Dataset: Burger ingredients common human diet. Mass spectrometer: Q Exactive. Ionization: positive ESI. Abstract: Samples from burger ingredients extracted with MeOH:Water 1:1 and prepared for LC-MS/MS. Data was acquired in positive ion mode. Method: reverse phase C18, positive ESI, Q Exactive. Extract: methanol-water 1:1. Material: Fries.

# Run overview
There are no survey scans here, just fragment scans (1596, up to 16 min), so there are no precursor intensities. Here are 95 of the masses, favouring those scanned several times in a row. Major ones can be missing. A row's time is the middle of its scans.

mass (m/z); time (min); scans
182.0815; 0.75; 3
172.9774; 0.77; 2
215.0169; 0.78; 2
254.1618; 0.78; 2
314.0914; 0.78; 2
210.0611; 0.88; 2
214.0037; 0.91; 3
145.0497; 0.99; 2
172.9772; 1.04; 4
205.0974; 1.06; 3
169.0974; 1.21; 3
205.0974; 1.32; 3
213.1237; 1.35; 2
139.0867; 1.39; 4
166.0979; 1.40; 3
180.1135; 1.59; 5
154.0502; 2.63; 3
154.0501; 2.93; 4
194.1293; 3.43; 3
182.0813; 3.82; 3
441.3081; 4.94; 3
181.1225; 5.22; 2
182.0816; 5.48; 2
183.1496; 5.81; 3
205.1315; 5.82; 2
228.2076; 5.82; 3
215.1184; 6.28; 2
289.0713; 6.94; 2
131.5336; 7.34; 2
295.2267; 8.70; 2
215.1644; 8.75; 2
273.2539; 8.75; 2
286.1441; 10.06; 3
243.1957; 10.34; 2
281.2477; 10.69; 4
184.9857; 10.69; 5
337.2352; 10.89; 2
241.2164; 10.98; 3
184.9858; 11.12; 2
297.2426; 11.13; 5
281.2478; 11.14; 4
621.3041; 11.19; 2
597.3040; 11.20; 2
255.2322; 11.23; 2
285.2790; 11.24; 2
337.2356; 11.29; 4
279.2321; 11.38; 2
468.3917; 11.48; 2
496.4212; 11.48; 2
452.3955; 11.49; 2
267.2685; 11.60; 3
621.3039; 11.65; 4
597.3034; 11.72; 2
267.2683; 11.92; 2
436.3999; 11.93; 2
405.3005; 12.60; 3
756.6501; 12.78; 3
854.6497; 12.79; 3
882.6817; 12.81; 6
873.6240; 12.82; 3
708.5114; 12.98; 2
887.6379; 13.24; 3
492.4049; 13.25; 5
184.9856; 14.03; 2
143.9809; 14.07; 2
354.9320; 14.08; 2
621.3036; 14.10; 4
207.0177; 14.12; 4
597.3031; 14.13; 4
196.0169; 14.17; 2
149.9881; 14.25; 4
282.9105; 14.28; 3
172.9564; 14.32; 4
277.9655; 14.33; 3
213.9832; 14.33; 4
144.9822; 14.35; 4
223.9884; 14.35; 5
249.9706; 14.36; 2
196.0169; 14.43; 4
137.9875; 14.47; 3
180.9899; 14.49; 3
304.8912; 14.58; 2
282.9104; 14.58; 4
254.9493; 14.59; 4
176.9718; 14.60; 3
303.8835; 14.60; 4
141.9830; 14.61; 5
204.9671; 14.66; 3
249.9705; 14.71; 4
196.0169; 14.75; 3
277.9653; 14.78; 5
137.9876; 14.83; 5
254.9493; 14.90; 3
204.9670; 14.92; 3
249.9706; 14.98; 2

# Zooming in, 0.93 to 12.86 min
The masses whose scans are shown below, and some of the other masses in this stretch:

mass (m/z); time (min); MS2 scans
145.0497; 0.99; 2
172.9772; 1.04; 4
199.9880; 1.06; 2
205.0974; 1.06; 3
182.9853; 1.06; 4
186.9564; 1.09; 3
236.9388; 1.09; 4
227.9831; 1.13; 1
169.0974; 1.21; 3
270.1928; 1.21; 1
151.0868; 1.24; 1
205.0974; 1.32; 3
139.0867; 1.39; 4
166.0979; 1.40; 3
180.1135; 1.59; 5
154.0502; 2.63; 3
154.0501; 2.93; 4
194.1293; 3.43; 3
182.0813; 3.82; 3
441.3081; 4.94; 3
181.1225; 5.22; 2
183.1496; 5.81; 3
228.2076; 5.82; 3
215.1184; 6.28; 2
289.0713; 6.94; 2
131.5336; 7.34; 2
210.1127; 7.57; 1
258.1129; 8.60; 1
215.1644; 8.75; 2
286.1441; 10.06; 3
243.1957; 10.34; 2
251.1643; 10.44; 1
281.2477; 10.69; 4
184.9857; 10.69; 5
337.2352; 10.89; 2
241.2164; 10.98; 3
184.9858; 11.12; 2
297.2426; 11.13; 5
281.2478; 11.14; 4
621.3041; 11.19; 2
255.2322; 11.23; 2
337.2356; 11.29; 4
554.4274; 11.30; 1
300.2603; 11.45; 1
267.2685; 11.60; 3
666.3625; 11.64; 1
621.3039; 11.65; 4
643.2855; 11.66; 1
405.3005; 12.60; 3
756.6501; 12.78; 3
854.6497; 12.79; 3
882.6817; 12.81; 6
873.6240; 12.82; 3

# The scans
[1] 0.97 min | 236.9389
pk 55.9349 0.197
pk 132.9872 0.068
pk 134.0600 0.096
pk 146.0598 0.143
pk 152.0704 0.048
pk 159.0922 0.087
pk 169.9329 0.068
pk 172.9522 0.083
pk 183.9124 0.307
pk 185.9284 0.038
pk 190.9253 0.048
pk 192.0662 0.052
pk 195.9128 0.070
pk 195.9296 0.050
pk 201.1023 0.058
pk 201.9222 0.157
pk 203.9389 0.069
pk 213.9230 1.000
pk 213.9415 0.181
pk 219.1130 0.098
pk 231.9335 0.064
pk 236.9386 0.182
Reads as inorganic or metal-containing ion. (p = 0.80)

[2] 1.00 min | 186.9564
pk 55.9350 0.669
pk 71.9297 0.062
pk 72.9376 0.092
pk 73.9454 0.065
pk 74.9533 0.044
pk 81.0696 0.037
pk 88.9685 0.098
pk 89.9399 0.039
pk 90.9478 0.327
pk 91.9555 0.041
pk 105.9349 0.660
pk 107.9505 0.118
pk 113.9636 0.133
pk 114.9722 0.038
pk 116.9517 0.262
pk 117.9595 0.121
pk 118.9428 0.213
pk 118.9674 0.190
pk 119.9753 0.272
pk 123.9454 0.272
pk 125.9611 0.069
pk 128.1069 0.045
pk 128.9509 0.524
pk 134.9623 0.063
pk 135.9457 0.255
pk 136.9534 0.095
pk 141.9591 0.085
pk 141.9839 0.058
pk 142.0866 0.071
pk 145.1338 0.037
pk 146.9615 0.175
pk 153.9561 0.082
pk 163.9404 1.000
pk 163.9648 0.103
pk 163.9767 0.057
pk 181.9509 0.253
Reads as inorganic or metal-containing ion. (p = 0.80)

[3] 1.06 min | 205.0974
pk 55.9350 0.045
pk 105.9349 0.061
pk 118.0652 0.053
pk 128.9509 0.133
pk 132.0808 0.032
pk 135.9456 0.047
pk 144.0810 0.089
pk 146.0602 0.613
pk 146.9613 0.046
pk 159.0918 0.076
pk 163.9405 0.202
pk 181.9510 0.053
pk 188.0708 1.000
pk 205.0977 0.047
[M+H]+ of C11H12N2O2, probably Tryptophan, NC(Cc1c[nH]c2ccccc12)C(=O)O. (p = 0.83). Class: Indoles and derivatives.
Structure candidates for C11H12N2O2 [M+H]+, most likely first:
  Tryptophan, NC(Cc1c[nH]c2ccccc12)C(=O)O, p=0.83
  something else, p=0.17
Assigned peaks:
  m/z 118.0652 C8H8N+ from *c1c[nH]c2ccccc12
  m/z 144.0810 C10H10N+ (CH3NO2 lost)
  m/z 146.0602 C9H8NO+ (C2H5NO lost)
  m/z 159.0918 C10H11N2+ tryptophan immonium
  m/z 188.0708 C11H10NO2+ (NH3 lost)
  m/z 205.0977 precursor

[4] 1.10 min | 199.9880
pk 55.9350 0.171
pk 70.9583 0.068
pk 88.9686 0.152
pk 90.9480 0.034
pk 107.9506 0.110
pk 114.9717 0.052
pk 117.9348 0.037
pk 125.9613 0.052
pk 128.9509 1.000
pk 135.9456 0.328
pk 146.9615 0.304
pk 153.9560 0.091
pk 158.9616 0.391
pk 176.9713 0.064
Reads as inorganic or metal-containing ion. (p = 0.80)

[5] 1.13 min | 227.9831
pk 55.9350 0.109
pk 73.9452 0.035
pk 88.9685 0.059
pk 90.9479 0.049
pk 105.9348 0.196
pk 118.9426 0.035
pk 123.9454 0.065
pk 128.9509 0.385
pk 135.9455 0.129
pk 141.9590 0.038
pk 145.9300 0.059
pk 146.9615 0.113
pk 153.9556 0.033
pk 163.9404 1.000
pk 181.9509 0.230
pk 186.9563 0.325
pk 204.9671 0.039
Reads as inorganic or metal-containing ion. (p = 0.80)

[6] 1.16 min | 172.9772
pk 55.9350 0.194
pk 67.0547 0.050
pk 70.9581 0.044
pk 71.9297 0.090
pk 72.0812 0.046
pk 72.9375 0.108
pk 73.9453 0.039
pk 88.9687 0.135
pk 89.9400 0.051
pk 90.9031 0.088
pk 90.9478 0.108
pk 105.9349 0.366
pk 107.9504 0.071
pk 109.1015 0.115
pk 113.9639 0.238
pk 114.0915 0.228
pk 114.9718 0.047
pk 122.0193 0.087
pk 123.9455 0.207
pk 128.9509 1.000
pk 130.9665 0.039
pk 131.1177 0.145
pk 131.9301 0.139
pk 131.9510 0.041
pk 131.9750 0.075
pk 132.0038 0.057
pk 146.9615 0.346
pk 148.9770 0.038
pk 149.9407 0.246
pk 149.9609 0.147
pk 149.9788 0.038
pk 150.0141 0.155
Reads as inorganic or metal-containing ion. (p = 0.80)

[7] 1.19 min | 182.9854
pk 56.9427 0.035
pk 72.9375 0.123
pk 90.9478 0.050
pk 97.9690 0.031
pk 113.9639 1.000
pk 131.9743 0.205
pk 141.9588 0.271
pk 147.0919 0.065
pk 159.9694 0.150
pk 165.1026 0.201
Reads as inorganic or metal-containing ion. (p = 0.80)

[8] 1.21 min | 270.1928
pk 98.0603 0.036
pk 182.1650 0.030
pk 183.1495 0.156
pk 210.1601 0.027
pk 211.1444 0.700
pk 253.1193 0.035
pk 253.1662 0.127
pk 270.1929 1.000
[M+H]+ of C12H23N5O2; a weak lead is cyclo(L-Leu-Arg), CC(C)CC1NC(=O)C(CCCNC(=N)N)NC1=O or something close to it. (p = 0.51).
Structure candidates for C12H23N5O2 [M+H]+, most likely first:
  cyclo(L-Leu-Arg), CC(C)CC1NC(=O)C(CCCNC(=N)N)NC1=O, p=0.36
  CCC(C)C1NC(=O)C(CCCNC(=N)N)NC1=O (in silico), p=0.08
  something else, p=0.56
Assigned peaks:
  m/z 98.0603 C5H8NO+
  m/z 182.1650 C10H20N3+ (C2H4N2O2 lost)
  m/z 183.1495 C10H19N2O+ (C2H5N3O lost)
  m/z 211.1444 C11H19N2O2+ (CH5N3 lost)
  m/z 253.1662 C12H21N4O2+ (NH3 lost)
  m/z 270.1929 precursor

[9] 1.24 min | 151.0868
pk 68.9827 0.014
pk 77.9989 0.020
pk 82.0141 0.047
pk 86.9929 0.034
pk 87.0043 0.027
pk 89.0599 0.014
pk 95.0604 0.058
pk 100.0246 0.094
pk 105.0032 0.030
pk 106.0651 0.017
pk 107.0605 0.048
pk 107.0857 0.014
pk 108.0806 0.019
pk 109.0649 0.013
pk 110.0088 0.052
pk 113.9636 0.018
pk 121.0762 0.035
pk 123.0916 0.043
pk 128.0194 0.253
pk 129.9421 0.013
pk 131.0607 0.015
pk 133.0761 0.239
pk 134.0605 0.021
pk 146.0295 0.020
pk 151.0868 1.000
The ion is C8H11N2O+.

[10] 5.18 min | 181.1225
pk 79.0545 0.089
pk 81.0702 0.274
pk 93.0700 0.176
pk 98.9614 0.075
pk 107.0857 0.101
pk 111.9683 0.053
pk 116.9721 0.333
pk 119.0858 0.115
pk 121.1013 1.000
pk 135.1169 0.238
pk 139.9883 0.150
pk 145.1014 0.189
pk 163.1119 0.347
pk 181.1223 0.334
Ion C11H17O2+, likely [M+H]+ of C11H16O2; structure open. (p = 0.88).
Assigned peaks:
  m/z 79.0545 C6H7+
  m/z 81.0702 C6H9+
  m/z 93.0700 C7H9+ (C4H8O2 lost)
  m/z 107.0857 C8H11+ (C3H6O2 lost)
  m/z 119.0858 C9H11+ (C2H6O2 lost)
  m/z 121.1013 C9H13+ (C2H4O2 lost)
  m/z 135.1169 C10H15+ (CH2O2 lost)
  m/z 145.1014 C11H13+ (2 H2O lost)
  m/z 163.1119 C11H15O+ (H2O lost)
  m/z 181.1223 precursor

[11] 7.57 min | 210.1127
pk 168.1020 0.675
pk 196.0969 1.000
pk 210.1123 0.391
Ion C11H16NO3+, likely [M+H]+ of C11H15NO3; structure open. (p = 0.99).
Assigned peaks:
  m/z 168.1020 C9H14NO2+ (C2H2O lost)
  m/z 196.0969 C10H14NO3+ (CH2 lost)
  m/z 210.1123 precursor

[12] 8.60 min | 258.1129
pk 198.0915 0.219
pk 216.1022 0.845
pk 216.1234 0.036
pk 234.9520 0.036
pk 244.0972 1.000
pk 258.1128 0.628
Ion C15H16NO3+, likely [M+H]+ of C15H15NO3; structure open. (p = 0.98).
Assigned peaks:
  m/z 198.0915 C13H12NO+ (C2H4O2 lost)
  m/z 216.1022 C13H14NO2+ (C2H2O lost)
  m/z 244.0972 C14H14NO3+ (CH2 lost)
  m/z 258.1128 precursor

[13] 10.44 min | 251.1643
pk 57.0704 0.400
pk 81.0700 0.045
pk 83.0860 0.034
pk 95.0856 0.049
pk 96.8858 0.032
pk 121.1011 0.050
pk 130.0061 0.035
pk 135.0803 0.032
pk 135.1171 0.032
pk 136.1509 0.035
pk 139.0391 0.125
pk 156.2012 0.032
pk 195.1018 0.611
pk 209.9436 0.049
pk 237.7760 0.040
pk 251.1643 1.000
Tentatively 3,5-Di-Tert-Butyl-4-Hydroxybenzoic Acid, CC(C)(C)c1cc(C(=O)O)cc(C(C)(C)C)c1O (C15H22O3, [M+H]+). (p = 0.69). Class: Benzene and substituted derivatives.
Structure candidates for C15H22O3 [M+H]+, most likely first:
  3,5-Di-Tert-Butyl-4-Hydroxybenzoic Acid, CC(C)(C)c1cc(C(=O)O)cc(C(C)(C)C)c1O, p=0.69
  something else, p=0.31
Assigned peaks:
  m/z 57.0704 C4H9+
  m/z 81.0700 C6H9+
  m/z 83.0860 C6H11+
  m/z 95.0856 C7H11+
  m/z 121.1011 C9H13+
  m/z 135.0803 C9H11O+
  m/z 135.1171 C10H15+
  m/z 139.0391 C7H7O3+
  m/z 195.1018 C11H15O3+ (C4H8 lost)
  m/z 251.1643 precursor

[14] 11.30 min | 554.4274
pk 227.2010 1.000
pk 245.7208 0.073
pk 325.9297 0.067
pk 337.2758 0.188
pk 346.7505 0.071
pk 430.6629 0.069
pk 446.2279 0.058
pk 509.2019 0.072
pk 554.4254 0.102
Ranked ion formulas (unconfirmed): C28H60NO9+ 0.09. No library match.

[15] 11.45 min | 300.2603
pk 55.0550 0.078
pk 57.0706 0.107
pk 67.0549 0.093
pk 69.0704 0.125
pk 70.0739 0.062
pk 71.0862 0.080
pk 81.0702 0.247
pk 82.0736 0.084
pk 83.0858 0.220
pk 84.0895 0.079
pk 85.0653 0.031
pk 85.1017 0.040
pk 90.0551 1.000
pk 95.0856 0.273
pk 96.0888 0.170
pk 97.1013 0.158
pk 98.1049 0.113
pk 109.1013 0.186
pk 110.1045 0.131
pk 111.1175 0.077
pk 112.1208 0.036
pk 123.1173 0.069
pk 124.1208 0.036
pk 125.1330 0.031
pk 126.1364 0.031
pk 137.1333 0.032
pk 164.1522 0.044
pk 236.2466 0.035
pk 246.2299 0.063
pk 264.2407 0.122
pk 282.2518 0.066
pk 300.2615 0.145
Formula: undetermined. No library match.

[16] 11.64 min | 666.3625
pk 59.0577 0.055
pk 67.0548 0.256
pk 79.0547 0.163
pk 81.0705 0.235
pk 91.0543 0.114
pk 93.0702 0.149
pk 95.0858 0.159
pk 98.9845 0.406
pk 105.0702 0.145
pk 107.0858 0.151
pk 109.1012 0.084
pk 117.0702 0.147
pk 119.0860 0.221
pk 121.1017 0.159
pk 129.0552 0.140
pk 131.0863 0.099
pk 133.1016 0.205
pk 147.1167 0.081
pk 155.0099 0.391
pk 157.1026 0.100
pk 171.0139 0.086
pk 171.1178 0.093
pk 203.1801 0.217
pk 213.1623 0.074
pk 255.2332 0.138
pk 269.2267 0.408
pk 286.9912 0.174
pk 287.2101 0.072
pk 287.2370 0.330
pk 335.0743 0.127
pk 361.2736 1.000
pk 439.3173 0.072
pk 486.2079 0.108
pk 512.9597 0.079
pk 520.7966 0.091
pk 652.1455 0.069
Formula: undetermined. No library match.

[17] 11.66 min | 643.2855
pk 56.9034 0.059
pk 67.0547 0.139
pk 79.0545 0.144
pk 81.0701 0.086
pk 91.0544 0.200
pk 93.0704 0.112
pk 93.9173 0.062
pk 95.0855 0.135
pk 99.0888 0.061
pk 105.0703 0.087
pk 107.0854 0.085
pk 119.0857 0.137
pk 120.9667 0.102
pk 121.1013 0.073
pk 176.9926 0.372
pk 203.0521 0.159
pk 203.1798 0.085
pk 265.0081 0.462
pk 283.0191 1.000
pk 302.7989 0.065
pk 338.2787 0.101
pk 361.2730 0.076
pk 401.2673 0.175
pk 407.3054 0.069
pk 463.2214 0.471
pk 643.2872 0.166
Probably LPI 20:4, C29H49O12P, as [M+Na]+. (p = 0.90).
Assigned peaks:
  m/z 67.0547 C5H7+
  m/z 79.0545 C6H7+
  m/z 81.0701 C6H9+
  m/z 91.0544 C7H7+
  m/z 93.0704 C7H9+
  m/z 95.0855 C7H11+
  m/z 105.0703 C8H9+
  m/z 107.0854 C8H11+
  m/z 119.0857 C9H11+
  m/z 121.1013 C9H13+
  m/z 176.9926 C3H7NaO5P+
  m/z 203.0521 C6H12NaO6+
  m/z 203.1798 C15H23+
  m/z 265.0081 C6H11NaO8P+
  m/z 283.0191 C6H13NaO9P+
  m/z 463.2214 C23H37NaO6P+
  m/z 643.2872 precursor

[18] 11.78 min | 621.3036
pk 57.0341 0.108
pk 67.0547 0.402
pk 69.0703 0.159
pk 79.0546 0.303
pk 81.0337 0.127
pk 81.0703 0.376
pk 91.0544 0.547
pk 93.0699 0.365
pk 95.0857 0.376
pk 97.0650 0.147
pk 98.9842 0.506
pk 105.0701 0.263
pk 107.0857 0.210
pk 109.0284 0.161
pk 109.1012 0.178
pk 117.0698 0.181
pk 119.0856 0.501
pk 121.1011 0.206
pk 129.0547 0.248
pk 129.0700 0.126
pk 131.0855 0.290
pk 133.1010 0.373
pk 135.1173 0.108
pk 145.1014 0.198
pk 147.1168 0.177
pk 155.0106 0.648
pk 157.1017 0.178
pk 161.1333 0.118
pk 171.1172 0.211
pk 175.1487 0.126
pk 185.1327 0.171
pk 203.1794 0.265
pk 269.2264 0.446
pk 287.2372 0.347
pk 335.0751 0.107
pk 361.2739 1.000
Comes out with scan 17, and the two masses fit one molecule, C29H49O12P, as [M+Na]+ there and [M+H]+ here. Lipid LPI 20:4 (C29H49O12P, [M+H]+); chains and positions are not fixed. (p = 0.94).
Assigned peaks:
  m/z 57.0341 C3H5O+
  m/z 67.0547 C5H7+
  m/z 69.0703 C5H9+
  m/z 79.0546 C6H7+
  m/z 81.0337 C5H5O+
  m/z 81.0703 C6H9+
  m/z 91.0544 C7H7+
  m/z 93.0699 C7H9+
  m/z 95.0857 C7H11+
  m/z 97.0650 C6H9O+
  m/z 98.9842 H4O4P+
  m/z 105.0701 C8H9+
  m/z 107.0857 C8H11+
  m/z 109.0284 C6H5O2+
  m/z 109.1012 C8H13+
  m/z 117.0698 C9H9+
  m/z 119.0856 C9H11+
  m/z 121.1011 C9H13+
  m/z 129.0547 C6H9O3+
  m/z 129.0700 C10H9+
  m/z 131.0855 C10H11+
  m/z 133.1010 C10H13+
  m/z 135.1173 C10H15+
  m/z 145.1014 C11H13+
  m/z 147.1168 C11H15+
  m/z 155.0106 C3H8O5P+
  m/z 157.1017 C12H13+
  m/z 161.1333 C12H17+
  m/z 171.1172 C13H15+
  m/z 175.1487 C13H19+
  m/z 185.1327 C14H17+
  m/z 203.1794 C15H23+
  m/z 269.2264 C20H29+
  m/z 287.2372 C20H31O+
  m/z 335.0751 C9H20O11P+
  m/z 361.2739 C23H37O3+

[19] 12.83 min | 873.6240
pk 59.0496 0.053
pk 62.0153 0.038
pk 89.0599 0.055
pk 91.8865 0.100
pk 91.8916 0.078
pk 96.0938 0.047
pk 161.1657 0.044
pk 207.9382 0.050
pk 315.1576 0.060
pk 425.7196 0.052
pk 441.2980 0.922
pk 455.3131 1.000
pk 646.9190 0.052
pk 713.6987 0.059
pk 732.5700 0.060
Formula: undetermined. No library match.

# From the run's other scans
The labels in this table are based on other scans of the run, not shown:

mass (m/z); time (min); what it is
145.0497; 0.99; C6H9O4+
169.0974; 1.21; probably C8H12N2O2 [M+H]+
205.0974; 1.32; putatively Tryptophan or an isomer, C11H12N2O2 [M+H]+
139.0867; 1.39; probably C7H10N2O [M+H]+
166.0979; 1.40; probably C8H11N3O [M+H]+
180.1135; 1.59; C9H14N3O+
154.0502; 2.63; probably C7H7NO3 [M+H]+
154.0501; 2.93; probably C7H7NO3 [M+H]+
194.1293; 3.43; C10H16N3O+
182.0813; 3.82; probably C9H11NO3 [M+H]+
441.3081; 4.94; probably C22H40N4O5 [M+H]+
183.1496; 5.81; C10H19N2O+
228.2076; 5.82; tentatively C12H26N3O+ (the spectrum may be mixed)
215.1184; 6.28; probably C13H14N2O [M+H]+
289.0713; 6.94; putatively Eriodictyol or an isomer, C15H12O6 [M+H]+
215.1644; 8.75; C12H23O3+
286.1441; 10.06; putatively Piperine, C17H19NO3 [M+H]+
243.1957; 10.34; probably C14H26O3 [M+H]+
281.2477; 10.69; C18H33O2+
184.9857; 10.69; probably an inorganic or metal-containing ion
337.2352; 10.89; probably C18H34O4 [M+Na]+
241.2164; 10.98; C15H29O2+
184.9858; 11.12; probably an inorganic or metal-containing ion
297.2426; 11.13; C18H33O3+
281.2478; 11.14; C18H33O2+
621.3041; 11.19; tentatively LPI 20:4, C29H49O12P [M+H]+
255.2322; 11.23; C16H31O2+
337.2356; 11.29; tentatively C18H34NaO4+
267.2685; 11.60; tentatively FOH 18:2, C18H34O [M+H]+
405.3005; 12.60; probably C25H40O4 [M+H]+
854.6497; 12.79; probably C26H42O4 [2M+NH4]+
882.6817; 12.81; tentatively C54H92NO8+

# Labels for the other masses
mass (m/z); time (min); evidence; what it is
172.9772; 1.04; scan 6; probably an inorganic or metal-containing ion
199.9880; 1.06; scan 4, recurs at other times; probably an inorganic or metal-containing ion (perhaps background, or a peak's tail)
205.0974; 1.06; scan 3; likely Tryptophan, C11H12N2O2 [M+H]+
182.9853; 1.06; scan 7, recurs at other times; probably an inorganic or metal-containing ion (perhaps background, or a peak's tail)
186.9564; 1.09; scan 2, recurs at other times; probably an inorganic or metal-containing ion (perhaps background, or a peak's tail)
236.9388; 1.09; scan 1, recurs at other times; probably an inorganic or metal-containing ion (perhaps background, or a peak's tail)
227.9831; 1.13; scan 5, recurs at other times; probably an inorganic or metal-containing ion (perhaps background, or a peak's tail)
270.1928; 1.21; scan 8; tentatively cyclo(L-Leu-Arg) or an isomer, C12H23N5O2 [M+H]+
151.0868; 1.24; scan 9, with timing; probably [M+H-H2O]+ of the molecule that gives 169.0974 (C8H12N2O2)
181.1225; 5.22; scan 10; probably C11H16O2 [M+H]+
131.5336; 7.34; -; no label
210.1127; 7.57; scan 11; probably C11H15NO3 [M+H]+
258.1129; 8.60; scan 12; probably C15H15NO3 [M+H]+
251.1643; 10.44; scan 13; tentatively 3,5-Di-Tert-Butyl-4-Hydroxybenzoic Acid, C15H22O3 [M+H]+, usually a lab contaminant
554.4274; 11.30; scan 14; no label
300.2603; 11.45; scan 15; no label
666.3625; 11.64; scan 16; no label
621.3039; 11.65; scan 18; LPI 20:4, C29H49O12P [M+H]+
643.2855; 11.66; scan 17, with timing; probably [M+Na]+ of the molecule that gives 621.3039 (LPI 20:4)
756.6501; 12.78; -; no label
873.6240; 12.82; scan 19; no label

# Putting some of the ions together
- At 1.21 min, 2 masses probably come from one molecule, C8H12N2O2: 169.0974 [M+H]+ and 151.0868 [M+H-H2O]+.
- At 11.65 min, 2 masses probably come from one molecule, LPI 20:4 (C29H49O12P): 621.3039 [M+H]+ and 643.2855 [M+Na]+.